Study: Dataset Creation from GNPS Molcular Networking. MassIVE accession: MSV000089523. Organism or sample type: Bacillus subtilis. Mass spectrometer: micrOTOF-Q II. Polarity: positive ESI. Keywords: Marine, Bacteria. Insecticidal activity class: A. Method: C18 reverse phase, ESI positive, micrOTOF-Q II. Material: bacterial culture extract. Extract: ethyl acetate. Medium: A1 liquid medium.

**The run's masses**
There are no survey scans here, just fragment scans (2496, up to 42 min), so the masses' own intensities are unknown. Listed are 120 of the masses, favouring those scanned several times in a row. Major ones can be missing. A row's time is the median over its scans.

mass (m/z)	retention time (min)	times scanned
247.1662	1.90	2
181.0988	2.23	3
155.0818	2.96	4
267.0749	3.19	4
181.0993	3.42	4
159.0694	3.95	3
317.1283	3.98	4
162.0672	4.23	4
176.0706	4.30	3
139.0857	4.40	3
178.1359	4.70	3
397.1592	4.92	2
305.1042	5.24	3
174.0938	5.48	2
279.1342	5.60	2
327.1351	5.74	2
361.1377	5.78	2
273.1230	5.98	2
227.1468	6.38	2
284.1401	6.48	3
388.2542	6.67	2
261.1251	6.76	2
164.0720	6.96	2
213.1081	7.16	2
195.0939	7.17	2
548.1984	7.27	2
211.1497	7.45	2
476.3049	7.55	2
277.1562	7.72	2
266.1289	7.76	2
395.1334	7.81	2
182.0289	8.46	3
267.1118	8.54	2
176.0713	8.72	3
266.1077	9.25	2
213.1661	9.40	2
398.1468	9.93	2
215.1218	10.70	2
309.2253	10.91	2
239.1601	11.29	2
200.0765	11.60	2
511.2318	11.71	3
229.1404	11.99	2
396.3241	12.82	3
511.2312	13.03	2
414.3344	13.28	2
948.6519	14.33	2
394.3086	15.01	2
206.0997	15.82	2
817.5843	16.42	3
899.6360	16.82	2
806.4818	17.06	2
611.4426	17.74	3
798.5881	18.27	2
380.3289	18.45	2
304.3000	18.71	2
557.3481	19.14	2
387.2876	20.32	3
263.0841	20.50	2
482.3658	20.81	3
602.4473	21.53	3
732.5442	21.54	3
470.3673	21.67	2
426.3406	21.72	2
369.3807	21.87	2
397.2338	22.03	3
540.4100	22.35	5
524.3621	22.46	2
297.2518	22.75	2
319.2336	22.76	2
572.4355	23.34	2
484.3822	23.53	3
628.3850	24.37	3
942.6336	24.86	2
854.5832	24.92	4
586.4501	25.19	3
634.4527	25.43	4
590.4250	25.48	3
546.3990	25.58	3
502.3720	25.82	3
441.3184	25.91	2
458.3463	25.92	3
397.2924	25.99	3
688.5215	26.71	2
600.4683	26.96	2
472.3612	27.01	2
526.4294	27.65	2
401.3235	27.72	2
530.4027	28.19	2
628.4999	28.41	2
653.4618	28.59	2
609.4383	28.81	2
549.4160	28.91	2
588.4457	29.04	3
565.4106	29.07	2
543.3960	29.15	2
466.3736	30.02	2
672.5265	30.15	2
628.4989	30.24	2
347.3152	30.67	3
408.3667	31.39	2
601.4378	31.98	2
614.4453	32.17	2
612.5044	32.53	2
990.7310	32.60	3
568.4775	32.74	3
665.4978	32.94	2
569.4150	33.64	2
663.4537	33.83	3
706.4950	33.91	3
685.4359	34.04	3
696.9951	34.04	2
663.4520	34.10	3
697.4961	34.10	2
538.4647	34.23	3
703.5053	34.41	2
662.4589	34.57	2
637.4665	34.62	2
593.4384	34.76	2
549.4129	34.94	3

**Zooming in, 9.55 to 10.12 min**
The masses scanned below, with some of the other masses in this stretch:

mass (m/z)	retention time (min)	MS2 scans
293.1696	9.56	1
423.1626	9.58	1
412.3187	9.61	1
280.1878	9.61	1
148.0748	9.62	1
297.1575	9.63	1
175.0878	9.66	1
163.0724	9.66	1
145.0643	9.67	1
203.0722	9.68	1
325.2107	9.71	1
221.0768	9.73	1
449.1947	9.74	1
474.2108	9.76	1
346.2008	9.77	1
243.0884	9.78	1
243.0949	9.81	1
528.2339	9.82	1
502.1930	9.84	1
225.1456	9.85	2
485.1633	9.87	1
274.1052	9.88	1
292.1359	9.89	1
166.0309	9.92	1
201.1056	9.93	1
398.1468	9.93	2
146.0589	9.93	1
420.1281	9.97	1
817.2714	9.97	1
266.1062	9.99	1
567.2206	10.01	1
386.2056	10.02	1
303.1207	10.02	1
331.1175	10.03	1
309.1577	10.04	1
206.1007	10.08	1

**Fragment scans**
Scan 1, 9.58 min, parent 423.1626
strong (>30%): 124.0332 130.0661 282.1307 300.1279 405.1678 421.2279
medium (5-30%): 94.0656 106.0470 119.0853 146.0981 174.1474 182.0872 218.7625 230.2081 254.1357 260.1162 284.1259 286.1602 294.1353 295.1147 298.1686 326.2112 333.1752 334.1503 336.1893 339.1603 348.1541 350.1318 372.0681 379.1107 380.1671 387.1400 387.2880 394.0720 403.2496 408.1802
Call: Mass differences fit 2 H2O to 387.1400. Low-mass fragments fit 94.0656 C6H8N+.

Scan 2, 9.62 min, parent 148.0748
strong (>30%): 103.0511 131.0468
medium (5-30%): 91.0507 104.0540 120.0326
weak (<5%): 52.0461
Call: Mass differences fit NH3 to 131.0468. Ion formula C9H10NO+; adduct and structure open. Much of the strong signal is not assigned to this ion.

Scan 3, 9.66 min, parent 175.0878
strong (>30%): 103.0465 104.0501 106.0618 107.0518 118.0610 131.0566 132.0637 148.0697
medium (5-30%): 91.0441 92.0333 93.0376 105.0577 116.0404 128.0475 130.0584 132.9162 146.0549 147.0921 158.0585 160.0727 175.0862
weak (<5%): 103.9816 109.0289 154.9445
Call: Mass differences fit CO to 147.0921.

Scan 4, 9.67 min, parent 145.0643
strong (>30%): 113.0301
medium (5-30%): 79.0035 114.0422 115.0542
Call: Mass differences fit CH2O to 115.0542. Best ion formula, uncertain: C10H9O+. Much of the strong signal is not assigned to this ion.

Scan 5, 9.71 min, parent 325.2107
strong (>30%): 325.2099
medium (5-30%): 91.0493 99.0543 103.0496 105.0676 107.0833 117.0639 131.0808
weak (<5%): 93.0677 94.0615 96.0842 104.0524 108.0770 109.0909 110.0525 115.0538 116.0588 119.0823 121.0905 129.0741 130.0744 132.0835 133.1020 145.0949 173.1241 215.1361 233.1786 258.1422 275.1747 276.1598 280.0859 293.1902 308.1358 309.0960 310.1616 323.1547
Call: Low-mass fragments fit 145.0949 C6H13N2O2+, 117.0639 C4H9N2O2+. Candidate ion formulas, none certain: C17H29N2O4+, score 0.10.

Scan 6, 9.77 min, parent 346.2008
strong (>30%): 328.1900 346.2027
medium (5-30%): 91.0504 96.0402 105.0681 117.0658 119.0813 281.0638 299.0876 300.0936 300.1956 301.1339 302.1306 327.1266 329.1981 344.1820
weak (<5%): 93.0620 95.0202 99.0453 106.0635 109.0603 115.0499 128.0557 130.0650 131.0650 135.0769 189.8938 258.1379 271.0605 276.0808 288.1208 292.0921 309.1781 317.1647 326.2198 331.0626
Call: Mass differences fit H2O to 328.1900. Fragment formulas: 328.1900 C20H26NO3+, 300.1956 C19H26NO2+, 106.0635 C7H8N+, 105.0681 C8H9+. Best ion formula, uncertain: C20H28NO4+.

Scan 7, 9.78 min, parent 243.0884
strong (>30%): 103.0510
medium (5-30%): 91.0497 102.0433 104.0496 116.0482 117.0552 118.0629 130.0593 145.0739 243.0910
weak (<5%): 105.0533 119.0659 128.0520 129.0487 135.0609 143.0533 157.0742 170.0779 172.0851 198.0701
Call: Fragments: 172.0851 C10H10N3+, 145.0739 C9H9N2+, 118.0629 C8H8N+, 116.0482 C8H6N+, 104.0496 C7H6N+. Ion formula C12H11N4O2+; adduct and structure open.

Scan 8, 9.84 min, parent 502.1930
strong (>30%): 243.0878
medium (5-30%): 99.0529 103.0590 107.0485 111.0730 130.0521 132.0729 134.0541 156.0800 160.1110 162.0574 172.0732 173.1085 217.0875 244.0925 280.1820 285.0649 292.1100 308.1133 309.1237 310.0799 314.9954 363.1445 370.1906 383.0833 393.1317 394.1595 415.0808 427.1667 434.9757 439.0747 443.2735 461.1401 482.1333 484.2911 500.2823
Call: [2M+NH4]+ of C12H10N4O2; best candidate, uncertain: lumichrome, Cc1cc2nc3[nH]c(=O)[nH]c(=O)c3nc2cc1C. Another ion of the same compound would help confirm this.

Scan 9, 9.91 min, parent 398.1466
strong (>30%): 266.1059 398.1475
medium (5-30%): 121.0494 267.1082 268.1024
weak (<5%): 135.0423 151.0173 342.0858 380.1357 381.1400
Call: Mass differences fit C5H8O4 to 266.1059. Likely formula C16H23N5O5S ([M+H]+, ion C16H24N5O5S+).
Possible structures for C16H23N5O5S [M+H]+ (probability): 2-Methylthioribosyl-trans-zeatin, CSc1nc(NCC=C(C)CO)c2ncn(C3OC(CO)C(O)C3O)c2n1 (0.15); CSc1nc(NC(O)C=C(C)C)c2ncn(C3OC(CO)C(O)C3O)c2n1 (0.11); none of these (0.74)

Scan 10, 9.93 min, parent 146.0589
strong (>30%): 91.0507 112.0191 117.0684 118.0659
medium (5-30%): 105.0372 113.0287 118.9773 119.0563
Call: Best ion formula, uncertain: C9H8NO+. Much of the strong signal is not assigned to this ion.

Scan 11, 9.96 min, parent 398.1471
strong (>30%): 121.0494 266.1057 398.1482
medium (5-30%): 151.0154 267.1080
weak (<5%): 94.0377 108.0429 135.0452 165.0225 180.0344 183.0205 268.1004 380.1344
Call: Mass differences fit C5H8O4 to 266.1057. Likely formula C16H23N5O5S ([M+H]+, ion C16H24N5O5S+).
Possible structures for C16H23N5O5S [M+H]+ (probability): 2-Methylthioribosyl-trans-zeatin, CSc1nc(NCC=C(C)CO)c2ncn(C3OC(CO)C(O)C3O)c2n1 (0.15); CSc1nc(NC(O)C=C(C)C)c2ncn(C3OC(CO)C(O)C3O)c2n1 (0.11); none of these (0.74)

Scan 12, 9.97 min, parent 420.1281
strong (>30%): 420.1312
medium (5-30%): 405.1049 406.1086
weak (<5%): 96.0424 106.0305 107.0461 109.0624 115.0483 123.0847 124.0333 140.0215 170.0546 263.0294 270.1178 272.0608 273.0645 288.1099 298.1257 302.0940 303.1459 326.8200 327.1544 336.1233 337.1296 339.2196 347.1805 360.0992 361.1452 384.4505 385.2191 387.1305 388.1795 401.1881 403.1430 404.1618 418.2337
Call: Comes out with scan 9, and the two masses fit one molecule, C16H23N5O5S, as [M+H]+ there and [M+Na]+ here. That would make the ion C16H23N5NaO5S+.

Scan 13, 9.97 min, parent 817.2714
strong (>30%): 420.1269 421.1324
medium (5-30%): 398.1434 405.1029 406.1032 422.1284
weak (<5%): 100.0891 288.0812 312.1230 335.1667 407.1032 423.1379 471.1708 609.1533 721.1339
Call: Comes out with scan 9, and the two masses fit one molecule, C16H23N5O5S, as [M+H]+ there and [2M+Na]+ here. So this ion is probably C32H46N10NaO10S2+.

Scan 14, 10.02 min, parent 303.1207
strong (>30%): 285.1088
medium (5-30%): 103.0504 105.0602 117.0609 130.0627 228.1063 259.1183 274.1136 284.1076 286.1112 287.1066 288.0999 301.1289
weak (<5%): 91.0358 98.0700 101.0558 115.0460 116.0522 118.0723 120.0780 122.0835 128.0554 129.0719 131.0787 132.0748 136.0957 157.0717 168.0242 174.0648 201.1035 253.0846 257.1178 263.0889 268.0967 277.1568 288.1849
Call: Mass differences fit H2O to 285.1088. Best ion formula, uncertain: C15H20NaO5+.

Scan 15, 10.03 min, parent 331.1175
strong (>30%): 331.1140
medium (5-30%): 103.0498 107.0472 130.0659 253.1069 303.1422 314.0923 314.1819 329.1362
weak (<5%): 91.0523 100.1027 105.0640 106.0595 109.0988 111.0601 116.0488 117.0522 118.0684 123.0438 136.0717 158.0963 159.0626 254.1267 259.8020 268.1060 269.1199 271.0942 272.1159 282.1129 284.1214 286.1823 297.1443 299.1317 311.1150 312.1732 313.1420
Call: Mass differences fit C2H4O2 to 271.0942. Low-mass fragments fit 117.0522 C5H9O3+, 105.0640 C3H9N2O2+.

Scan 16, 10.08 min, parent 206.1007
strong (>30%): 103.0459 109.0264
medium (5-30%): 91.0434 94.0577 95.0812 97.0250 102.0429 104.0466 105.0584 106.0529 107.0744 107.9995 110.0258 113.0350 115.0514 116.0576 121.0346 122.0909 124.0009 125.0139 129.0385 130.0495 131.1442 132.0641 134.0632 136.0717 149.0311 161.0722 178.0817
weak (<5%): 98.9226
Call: Low-mass fragments fit 132.0641 C5H10NO3+.

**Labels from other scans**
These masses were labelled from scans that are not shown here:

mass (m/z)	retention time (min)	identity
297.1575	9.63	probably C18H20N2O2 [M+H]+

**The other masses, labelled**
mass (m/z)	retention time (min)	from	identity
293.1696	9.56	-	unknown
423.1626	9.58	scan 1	unknown
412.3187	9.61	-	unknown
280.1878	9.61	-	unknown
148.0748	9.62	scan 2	probably C9H10NO+ (the spectrum may be mixed)
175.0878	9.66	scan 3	unknown
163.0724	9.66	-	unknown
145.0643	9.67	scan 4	tentatively C10H9O+ (the spectrum may be mixed)
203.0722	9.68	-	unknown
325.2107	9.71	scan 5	unknown
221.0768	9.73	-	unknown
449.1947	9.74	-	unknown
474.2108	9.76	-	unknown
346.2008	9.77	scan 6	tentatively C20H28NO4+
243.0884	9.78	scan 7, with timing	probably [M+H]+ of the molecule that gives 502.1930 (tentatively lumichrome)
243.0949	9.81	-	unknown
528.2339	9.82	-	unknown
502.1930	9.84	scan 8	tentatively lumichrome, C12H10N4O2 [2M+NH4]+
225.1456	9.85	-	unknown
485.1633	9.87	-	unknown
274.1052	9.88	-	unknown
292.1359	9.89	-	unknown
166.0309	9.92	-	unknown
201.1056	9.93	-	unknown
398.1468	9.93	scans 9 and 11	probably C16H23N5O5S [M+H]+
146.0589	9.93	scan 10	tentatively C9H8NO+ (the spectrum may be mixed)
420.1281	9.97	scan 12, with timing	probably [M+Na]+ of the molecule that gives 398.1468 (C16H23N5O5S)
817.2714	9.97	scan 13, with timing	probably [2M+Na]+ of the molecule that gives 398.1468 (C16H23N5O5S)
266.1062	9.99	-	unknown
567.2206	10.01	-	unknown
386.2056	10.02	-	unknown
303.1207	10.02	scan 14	tentatively C15H20NaO5+
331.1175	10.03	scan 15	unknown
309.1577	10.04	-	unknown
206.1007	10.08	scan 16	unknown

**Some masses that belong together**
- At 9.84 min, 2 masses probably come from one molecule, tentatively lumichrome (C12H10N4O2): 502.1930 [2M+NH4]+ and 243.0884 [M+H]+.
- At 9.93 min, 3 masses probably come from one molecule, C16H23N5O5S: 398.1468 [M+H]+, 420.1281 [M+Na]+ and 817.2714 [2M+Na]+.